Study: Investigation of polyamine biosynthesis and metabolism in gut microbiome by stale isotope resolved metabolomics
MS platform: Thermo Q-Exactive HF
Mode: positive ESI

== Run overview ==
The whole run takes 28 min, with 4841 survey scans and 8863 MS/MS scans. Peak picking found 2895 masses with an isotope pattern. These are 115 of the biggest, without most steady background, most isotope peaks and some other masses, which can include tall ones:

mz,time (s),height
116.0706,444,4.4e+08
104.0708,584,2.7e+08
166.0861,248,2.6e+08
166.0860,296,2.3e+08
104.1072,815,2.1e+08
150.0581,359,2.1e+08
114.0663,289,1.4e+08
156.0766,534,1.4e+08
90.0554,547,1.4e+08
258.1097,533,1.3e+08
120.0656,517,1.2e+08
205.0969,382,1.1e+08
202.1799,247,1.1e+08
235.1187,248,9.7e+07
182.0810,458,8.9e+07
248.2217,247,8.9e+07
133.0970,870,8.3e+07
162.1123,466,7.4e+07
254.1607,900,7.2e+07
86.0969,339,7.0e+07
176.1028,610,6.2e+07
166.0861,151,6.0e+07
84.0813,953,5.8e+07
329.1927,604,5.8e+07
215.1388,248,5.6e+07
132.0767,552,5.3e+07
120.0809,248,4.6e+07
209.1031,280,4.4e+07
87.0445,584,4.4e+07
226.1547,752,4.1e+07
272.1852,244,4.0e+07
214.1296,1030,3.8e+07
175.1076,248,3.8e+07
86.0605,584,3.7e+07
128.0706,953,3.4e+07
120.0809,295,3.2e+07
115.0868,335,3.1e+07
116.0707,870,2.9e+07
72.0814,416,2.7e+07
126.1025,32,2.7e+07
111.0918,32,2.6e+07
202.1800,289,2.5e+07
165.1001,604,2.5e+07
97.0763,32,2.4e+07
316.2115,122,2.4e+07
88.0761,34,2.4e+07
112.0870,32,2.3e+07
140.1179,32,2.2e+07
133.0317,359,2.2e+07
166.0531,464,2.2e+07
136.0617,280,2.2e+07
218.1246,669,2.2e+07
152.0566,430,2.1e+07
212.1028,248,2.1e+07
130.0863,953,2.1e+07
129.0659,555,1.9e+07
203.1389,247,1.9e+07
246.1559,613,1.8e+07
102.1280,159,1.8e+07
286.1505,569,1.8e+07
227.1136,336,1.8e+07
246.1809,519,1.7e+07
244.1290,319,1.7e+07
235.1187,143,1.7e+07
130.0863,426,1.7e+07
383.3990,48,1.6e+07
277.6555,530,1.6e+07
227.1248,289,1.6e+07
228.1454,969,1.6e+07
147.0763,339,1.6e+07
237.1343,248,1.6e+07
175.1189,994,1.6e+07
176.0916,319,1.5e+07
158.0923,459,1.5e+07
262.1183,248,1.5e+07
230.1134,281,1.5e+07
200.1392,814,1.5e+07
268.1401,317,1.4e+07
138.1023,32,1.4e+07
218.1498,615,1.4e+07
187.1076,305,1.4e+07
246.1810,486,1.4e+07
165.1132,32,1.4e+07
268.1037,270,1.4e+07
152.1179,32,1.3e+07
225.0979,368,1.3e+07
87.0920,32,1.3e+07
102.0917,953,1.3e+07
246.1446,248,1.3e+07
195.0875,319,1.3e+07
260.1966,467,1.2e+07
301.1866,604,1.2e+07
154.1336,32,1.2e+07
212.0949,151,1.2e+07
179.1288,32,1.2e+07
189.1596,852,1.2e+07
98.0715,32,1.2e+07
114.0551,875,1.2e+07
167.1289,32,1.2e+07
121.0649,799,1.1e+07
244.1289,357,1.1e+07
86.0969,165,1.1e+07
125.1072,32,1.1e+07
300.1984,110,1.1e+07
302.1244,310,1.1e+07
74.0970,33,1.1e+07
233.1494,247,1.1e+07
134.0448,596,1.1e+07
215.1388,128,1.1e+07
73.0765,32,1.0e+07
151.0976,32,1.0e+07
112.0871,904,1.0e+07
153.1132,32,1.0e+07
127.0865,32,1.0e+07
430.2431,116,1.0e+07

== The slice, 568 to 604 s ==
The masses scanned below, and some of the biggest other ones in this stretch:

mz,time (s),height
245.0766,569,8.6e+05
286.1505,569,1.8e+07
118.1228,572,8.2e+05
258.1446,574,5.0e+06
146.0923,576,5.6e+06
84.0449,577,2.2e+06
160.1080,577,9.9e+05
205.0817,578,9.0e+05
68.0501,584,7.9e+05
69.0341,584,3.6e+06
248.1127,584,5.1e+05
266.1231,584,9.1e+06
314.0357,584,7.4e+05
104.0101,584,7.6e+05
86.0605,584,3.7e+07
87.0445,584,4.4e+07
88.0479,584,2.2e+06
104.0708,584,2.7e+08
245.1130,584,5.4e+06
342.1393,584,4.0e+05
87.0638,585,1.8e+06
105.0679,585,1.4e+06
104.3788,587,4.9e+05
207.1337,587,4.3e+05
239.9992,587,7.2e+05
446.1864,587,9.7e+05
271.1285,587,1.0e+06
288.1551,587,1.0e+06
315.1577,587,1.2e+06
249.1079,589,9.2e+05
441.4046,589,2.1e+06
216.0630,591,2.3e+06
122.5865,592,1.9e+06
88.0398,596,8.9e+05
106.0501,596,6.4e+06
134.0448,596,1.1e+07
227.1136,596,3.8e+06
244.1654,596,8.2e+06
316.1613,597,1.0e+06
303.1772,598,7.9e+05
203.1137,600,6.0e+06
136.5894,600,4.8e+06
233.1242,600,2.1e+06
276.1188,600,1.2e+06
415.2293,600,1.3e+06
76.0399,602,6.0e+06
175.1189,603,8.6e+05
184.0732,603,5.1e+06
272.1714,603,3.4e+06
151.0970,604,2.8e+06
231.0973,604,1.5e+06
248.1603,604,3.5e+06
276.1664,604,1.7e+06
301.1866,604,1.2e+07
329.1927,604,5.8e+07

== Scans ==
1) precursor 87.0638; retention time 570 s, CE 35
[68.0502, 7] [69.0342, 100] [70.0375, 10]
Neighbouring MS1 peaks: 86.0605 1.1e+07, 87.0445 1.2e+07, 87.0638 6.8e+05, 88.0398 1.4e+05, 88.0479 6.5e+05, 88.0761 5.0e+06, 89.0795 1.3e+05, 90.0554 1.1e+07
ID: No annotation. The spectrum may be mixed.

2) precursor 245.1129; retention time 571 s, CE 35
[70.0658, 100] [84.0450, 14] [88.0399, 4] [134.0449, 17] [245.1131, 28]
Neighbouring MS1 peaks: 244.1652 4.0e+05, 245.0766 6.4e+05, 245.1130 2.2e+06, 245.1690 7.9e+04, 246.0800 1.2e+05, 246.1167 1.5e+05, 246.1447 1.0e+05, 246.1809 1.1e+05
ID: [M+H]+ of C10H16N2O5; a weak lead is Prolylglutamic acid, O=C(O)CCC(NC(=O)C1CCCN1)C(=O)O or something close to it. (p = 0.53). Class: Carboxylic acids and derivatives.
Peak assignments:
245.1131 = C10H17N2O5+ precursor
134.0449 = C4H8NO4+
88.0399 = C3H6NO2+
84.0450 = C4H6NO+
70.0658 = C4H8N+

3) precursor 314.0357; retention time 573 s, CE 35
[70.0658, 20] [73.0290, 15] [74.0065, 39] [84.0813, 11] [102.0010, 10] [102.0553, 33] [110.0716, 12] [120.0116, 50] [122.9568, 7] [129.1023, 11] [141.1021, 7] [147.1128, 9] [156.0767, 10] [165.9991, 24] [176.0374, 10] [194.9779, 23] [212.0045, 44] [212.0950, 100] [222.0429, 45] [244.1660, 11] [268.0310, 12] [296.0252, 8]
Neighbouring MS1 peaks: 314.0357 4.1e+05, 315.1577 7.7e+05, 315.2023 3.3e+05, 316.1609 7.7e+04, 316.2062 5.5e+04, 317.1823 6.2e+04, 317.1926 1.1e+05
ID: Losses from the precursor: CH2O2 to 268.0310. Fragments with one fitting formula: 110.0716 C5H8N3+, 102.0553 C4H8NO2+, 84.0813 C5H10N+, 73.0290 C3H5O2+, 70.0658 C4H8N+.

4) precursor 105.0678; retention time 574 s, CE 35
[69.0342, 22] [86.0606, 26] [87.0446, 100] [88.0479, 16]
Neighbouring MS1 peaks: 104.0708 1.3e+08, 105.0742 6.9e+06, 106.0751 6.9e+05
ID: Not annotated. The spectrum may be mixed.

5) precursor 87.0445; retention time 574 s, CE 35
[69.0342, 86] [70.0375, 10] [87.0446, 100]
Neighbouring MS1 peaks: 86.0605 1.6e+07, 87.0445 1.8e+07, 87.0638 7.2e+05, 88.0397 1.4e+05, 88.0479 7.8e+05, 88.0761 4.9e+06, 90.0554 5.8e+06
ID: Tentative composition C4H7O2+. (p = 0.83).
Peak assignments:
87.0446 = C4H7O2+ precursor
69.0342 = C4H5O+

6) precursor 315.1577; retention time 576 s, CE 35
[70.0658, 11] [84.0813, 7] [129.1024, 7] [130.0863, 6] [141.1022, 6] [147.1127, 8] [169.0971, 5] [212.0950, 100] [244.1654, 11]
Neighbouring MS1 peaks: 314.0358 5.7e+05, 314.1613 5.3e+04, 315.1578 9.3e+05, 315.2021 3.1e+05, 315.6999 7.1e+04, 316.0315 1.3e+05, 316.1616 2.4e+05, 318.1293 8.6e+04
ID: Fragments with one fitting formula: 147.1127 C6H15N2O2+, 141.1022 C7H13N2O+, 130.0863 C6H12NO2+, 129.1024 C6H13N2O+, 84.0813 C5H10N+, 70.0658 C4H8N+.

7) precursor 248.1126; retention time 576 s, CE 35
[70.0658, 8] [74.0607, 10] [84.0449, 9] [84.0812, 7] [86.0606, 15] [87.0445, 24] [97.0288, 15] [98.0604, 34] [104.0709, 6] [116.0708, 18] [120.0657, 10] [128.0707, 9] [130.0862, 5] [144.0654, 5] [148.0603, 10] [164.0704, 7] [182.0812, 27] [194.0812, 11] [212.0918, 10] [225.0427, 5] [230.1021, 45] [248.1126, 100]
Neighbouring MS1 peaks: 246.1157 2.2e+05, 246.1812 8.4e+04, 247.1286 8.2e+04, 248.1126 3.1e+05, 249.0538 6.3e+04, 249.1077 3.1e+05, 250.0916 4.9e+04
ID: Composition C10H18NO6+; not identified further. (p = 1.00). Class: Carboxylic acids and derivatives.
Peak assignments:
248.1126 = C10H18NO6+ precursor
230.1021 = C10H16NO5+
212.0918 = C10H14NO4+
194.0812 = C10H12NO3+
182.0812 = C9H12NO3+
164.0704 = C9H10NO2+
148.0603 = C5H10NO4+
144.0654 = C6H10NO3+
130.0862 = C6H12NO2+
128.0707 = C6H10NO2+
120.0657 = C4H10NO3+
116.0708 = C5H10NO2+
104.0709 = C4H10NO2+
98.0604 = C5H8NO+
97.0288 = C5H5O2+
87.0445 = C4H7O2+
86.0606 = C4H8NO+
84.0812 = C5H10N+
84.0449 = C4H6NO+
74.0607 = C3H8NO+
70.0658 = C4H8N+

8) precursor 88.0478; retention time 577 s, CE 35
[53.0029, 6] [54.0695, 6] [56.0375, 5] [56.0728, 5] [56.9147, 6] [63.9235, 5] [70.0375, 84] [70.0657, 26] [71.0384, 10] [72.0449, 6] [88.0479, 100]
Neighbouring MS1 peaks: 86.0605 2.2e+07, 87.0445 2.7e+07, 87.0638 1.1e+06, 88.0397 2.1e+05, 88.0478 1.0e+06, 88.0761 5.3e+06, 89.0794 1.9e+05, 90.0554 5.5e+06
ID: Losses from the precursor: H2O to 70.0375. The spectrum may be mixed.

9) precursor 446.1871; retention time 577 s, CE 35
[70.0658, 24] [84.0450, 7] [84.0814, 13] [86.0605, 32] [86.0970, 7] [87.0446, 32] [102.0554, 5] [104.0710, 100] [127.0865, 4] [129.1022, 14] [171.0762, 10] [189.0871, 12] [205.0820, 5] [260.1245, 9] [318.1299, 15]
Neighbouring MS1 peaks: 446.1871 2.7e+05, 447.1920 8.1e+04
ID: Fragments with one fitting formula: 171.0762 C7H11N2O3+, 129.1022 C6H13N2O+, 104.0710 C4H10NO2+, 87.0446 C4H7O2+, 86.0970 C5H12N+, 86.0605 C4H8NO+, 84.0814 C5H10N+, 84.0450 C4H6NO+, 70.0658 C4H8N+. Ranked ion formulas (unconfirmed): C17H28N5O9+ 0.16.

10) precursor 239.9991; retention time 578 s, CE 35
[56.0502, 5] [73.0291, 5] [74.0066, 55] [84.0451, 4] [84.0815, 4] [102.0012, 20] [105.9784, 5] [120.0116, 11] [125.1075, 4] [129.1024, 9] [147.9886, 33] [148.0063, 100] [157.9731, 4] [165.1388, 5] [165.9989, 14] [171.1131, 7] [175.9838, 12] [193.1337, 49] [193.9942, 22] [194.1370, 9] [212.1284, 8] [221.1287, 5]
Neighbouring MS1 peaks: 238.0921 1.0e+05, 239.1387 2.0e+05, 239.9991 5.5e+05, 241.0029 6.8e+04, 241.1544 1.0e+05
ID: Tentative composition C6H10NO5S2+. (p = 0.63).
Peak assignments:
193.9942 = C5H8NO3S2+
175.9838 = C5H6NO2S2+
165.9989 = C4H8NO2S2+
157.9731 = C5H4NOS2+
148.0063 = C4H6NO3S+
147.9886 = C4H6NOS2+
120.0116 = C3H6NO2S+
105.9784 = C2H4NS2+
102.0012 = C3H4NOS+
84.0815 = C5H10N+
84.0451 = C4H6NO+
74.0066 = C2H4NS+
73.0291 = C3H5O2+
56.0502 = C3H6N+

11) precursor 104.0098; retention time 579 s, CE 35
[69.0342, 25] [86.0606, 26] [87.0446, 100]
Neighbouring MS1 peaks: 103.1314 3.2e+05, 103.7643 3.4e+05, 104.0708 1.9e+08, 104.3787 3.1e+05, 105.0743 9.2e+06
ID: No annotation. The spectrum may be mixed.

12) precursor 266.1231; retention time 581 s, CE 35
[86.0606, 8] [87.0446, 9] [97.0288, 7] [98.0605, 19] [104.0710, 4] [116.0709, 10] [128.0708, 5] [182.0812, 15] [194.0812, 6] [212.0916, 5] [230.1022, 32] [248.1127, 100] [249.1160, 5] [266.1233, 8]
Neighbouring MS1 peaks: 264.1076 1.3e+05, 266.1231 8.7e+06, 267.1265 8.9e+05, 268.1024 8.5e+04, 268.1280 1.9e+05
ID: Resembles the [M+H]+ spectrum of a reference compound (O=CC(NCC(O)CO)C(O)C(O)C(O)CO, m/z 254.1234); the precursor differs by +C. Likely C10H19NO7, observed as [M+H]+. Treat the relationship as a lead only.
Peak assignments:
266.1233 = C10H20NO7+ precursor
248.1127 = C10H18NO6+
230.1022 = C10H16NO5+
212.0916 = C10H14NO4+
194.0812 = C10H12NO3+
182.0812 = C9H12NO3+
128.0708 = C6H10NO2+
116.0709 = C5H10NO2+
104.0710 = C4H10NO2+
98.0605 = C5H8NO+
97.0288 = C5H5O2+
86.0606 = C4H8NO+

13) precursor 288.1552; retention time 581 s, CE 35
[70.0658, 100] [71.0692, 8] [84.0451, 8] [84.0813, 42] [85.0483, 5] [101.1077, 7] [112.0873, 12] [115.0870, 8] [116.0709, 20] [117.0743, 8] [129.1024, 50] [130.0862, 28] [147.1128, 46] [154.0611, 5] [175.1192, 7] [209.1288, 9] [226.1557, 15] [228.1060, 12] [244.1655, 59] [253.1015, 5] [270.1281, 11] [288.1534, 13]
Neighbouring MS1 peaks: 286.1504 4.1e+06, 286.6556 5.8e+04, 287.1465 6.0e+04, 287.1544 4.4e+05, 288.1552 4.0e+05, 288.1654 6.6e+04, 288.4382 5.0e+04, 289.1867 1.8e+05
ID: Likely NCCCCC(NC(=O)C1CCCN1C(=O)O)C(=O)O or a close isomer (C12H21N3O5, [M+H]+). (p = 0.73). Class: Carboxylic acids and derivatives.
Peak assignments:
288.1534 = C12H22N3O5+ precursor
244.1655 = C11H22N3O3+
226.1557 = C11H20N3O2+
209.1288 = C11H17N2O2+
154.0611 = C6H8N3O2+
147.1128 = C6H15N2O2+
130.0862 = C6H12NO2+
129.1024 = C6H13N2O+
116.0709 = C5H10NO2+
115.0870 = C5H11N2O+
112.0873 = C5H10N3+
101.1077 = C5H13N2+
84.0813 = C5H10N+
84.0451 = C4H6NO+
70.0658 = C4H8N+

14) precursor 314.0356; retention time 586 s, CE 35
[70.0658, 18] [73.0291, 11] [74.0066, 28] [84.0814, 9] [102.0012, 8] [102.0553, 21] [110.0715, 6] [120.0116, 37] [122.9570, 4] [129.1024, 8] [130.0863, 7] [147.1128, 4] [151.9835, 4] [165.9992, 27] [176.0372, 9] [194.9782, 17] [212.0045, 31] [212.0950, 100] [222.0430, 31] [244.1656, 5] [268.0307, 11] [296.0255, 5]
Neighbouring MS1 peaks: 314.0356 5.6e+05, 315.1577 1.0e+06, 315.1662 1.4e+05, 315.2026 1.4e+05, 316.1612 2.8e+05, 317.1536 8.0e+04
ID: Losses from the precursor: CH2O2 to 268.0307. Fragments with one fitting formula: 110.0715 C5H8N3+, 102.0553 C4H8NO2+, 84.0814 C5H10N+, 73.0291 C3H5O2+, 70.0658 C4H8N+.

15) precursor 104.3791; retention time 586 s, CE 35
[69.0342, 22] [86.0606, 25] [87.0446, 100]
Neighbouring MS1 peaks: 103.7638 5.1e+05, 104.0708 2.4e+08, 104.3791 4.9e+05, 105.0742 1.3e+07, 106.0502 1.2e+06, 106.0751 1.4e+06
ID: Not annotated. The spectrum may be mixed.

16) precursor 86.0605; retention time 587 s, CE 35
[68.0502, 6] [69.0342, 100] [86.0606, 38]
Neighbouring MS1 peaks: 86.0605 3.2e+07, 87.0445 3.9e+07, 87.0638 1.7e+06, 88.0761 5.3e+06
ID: Composition C4H8NO+; not identified further. (p = 0.92).
Peak assignments:
86.0606 = C4H8NO+ precursor
69.0342 = C4H5O+
68.0502 = C4H6N+

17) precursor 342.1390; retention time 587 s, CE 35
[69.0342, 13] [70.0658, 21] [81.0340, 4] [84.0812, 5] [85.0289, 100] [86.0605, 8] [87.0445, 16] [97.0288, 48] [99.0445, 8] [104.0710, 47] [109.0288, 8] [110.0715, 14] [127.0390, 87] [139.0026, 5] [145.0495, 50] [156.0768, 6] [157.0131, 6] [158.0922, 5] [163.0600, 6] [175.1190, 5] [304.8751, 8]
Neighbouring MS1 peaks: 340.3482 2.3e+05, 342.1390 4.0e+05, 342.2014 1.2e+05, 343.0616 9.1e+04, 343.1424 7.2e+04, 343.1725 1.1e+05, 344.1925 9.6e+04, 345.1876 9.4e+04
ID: Composition C12H24NO10+; not identified further. (p = 1.00).
Peak assignments:
163.0600 = C6H11O5+
157.0131 = C6H5O5+
145.0495 = C6H9O4+
127.0390 = C6H7O3+
109.0288 = C6H5O2+
99.0445 = C5H7O2+
97.0288 = C5H5O2+
87.0445 = C4H7O2+
85.0289 = C4H5O2+
81.0340 = C5H5O+
69.0342 = C4H5O+

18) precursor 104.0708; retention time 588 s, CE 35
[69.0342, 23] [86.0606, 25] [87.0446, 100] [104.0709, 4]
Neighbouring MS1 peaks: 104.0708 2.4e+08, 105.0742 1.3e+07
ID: This mass peaks at the same time as that of scan 5, and together they fit one molecule, C4H6O2, as [M+H]+ there and [M+NH4]+ here. So this ion is probably C4H10NO2+.
Peak assignments:
104.0709 = C4H10NO2+ precursor
87.0446 = C4H7O2+
86.0606 = C4H8NO+
69.0342 = C4H5O+

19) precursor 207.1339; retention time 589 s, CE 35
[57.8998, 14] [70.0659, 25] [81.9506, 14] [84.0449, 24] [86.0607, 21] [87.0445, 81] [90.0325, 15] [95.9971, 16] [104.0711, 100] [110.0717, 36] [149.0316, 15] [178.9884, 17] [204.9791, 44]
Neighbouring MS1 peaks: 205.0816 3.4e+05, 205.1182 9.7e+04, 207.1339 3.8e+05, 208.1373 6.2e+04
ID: Tentative composition C8H19N2O4+. (p = 0.82).
Peak assignments:
104.0711 = C4H10NO2+
87.0445 = C4H7O2+
86.0607 = C4H8NO+
84.0449 = C4H6NO+
70.0659 = C4H8N+

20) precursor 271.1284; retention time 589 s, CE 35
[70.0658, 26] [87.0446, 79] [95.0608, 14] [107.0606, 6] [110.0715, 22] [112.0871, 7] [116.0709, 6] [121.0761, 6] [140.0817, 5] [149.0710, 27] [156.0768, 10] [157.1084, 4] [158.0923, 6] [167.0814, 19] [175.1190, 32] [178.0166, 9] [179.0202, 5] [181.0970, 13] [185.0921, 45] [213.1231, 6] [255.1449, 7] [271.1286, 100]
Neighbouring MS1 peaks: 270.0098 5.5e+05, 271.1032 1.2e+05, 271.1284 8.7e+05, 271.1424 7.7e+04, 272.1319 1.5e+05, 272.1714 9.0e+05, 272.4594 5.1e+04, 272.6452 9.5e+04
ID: Composition C12H19N2O5+; not identified further. This ion alone may not settle the call. (p = 0.95).
Peak assignments:
271.1286 = C12H19N2O5+ precursor
213.1231 = C10H17N2O3+
185.0921 = C8H13N2O3+
181.0970 = C9H13N2O2+
167.0814 = C8H11N2O2+
149.0710 = C8H9N2O+
121.0761 = C7H9N2+
116.0709 = C5H10NO2+
107.0606 = C6H7N2+
95.0608 = C5H7N2+
87.0446 = C4H7O2+
70.0658 = C4H8N+

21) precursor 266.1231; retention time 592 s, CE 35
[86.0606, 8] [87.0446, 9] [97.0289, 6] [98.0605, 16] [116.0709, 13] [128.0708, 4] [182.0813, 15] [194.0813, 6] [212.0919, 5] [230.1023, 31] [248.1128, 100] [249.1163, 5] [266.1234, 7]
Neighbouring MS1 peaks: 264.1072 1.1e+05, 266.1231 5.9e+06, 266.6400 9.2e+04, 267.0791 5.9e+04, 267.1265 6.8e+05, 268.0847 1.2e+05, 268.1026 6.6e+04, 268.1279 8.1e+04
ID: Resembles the [M+H]+ spectrum of a known compound (O=CC(NCC(O)CO)C(O)C(O)C(O)CO, m/z 254.1234); the precursor differs by +C. Ion C10H20NO7+, neutral C10H19NO7. The scaffold is a hypothesis.
Peak assignments:
266.1234 = C10H20NO7+ precursor
248.1128 = C10H18NO6+
230.1023 = C10H16NO5+
212.0919 = C10H14NO4+
194.0813 = C10H12NO3+
182.0813 = C9H12NO3+
128.0708 = C6H10NO2+
116.0709 = C5H10NO2+
98.0605 = C5H8NO+
97.0289 = C5H5O2+
86.0606 = C4H8NO+

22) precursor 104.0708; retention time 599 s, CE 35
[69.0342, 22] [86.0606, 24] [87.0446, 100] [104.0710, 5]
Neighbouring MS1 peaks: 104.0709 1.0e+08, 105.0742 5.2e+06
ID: This mass peaks at the same time as that of scan 5, and the two masses fit one molecule, C4H6O2, as [M+H]+ there and [M+NH4]+ here. So this ion is probably C4H10NO2+.
Peak assignments:
104.0710 = C4H10NO2+ precursor
87.0446 = C4H7O2+
86.0606 = C4H8NO+
69.0342 = C4H5O+

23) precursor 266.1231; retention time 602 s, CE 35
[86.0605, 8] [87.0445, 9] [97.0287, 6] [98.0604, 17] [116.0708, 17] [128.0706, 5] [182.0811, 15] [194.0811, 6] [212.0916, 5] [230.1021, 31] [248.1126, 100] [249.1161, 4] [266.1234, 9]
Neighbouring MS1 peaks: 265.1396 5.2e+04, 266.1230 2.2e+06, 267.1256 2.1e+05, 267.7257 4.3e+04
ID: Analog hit: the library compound | O=CC(NCC(O)CO)C(O)C(O)C(O)CO | [M+H]+ | delta +12.0000 | +C. That gives C10H19NO7 ([M+H]+). Treat the relationship as a lead only.
Peak assignments:
266.1234 = C10H20NO7+ precursor
248.1126 = C10H18NO6+
230.1021 = C10H16NO5+
212.0916 = C10H14NO4+
194.0811 = C10H12NO3+
182.0811 = C9H12NO3+
128.0706 = C6H10NO2+
116.0708 = C5H10NO2+
98.0604 = C5H8NO+
97.0287 = C5H5O2+
86.0605 = C4H8NO+

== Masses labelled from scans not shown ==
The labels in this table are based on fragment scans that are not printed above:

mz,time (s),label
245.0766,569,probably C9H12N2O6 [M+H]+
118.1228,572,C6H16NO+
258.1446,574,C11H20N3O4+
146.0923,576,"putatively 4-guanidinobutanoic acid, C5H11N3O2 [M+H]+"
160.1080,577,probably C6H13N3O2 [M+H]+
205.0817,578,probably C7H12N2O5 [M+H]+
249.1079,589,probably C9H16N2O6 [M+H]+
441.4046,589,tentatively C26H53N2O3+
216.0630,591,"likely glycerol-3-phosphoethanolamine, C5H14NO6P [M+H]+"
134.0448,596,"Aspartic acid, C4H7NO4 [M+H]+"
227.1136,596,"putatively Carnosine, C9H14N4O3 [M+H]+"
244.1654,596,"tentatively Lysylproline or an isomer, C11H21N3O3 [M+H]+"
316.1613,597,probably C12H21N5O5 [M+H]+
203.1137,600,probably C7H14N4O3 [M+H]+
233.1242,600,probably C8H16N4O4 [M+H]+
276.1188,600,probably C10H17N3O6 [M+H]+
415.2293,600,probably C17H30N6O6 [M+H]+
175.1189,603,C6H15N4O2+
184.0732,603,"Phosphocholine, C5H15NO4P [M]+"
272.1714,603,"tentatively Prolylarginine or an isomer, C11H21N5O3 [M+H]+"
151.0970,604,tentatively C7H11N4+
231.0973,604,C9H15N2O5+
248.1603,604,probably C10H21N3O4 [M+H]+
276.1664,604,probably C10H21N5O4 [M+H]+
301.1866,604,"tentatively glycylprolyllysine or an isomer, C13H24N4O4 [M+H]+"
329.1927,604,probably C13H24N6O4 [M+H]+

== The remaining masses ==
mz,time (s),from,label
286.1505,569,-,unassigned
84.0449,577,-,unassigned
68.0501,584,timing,probably [M+H-2H2O]+ of the molecule that gives 104.0708 (C4H9NO2)
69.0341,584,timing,probably an in-source fragment of the molecule that gives 104.0708 (C4H9NO2)
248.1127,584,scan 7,C10H18NO6+
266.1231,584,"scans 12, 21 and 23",probably C10H19NO7 [M+H]+
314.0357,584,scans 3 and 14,unassigned
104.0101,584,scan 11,unassigned
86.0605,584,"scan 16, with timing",probably [M+H-H2O]+ of the molecule that gives 104.0708 (C4H9NO2)
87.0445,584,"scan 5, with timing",probably [M+H-NH3]+ of the molecule that gives 104.0708 (C4H9NO2)
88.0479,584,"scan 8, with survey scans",probably an isotope peak of 87.0445
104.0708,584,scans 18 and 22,"C4H10NO2+, which with 86.0605, 68.0501, 207.1337, 87.0445 and 69.0341 fits [M+H]+ of C4H9NO2"
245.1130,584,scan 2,"tentatively Prolylglutamic acid or an isomer, C10H16N2O5 [M+H]+"
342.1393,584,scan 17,C12H24NO10+
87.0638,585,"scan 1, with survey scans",probably an isotope peak of 86.0605
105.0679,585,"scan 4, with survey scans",probably an isotope peak of 104.0708
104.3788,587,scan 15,unassigned
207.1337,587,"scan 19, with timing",probably [2M+H]+ of the molecule that gives 104.0708 (C4H9NO2)
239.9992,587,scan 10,tentatively C6H10NO5S2+
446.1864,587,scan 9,unassigned
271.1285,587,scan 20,probably C12H19N2O5+
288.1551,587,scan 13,"likely NCCCCC(NC(=O)C1CCCN1C(=O)O)C(=O)O or an isomer, C12H21N3O5 [M+H]+"
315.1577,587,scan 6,unassigned
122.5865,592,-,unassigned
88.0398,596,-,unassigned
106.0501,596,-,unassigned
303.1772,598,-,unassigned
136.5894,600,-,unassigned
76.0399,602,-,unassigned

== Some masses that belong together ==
- At 584 s, 6 masses probably come from one molecule, C4H9NO2: 104.0708 [M+H]+, 86.0605 [M+H-H2O]+, 68.0501 [M+H-2H2O]+, 207.1337 [2M+H]+, 87.0445 [M+H-NH3]+ and 69.0341 fragment.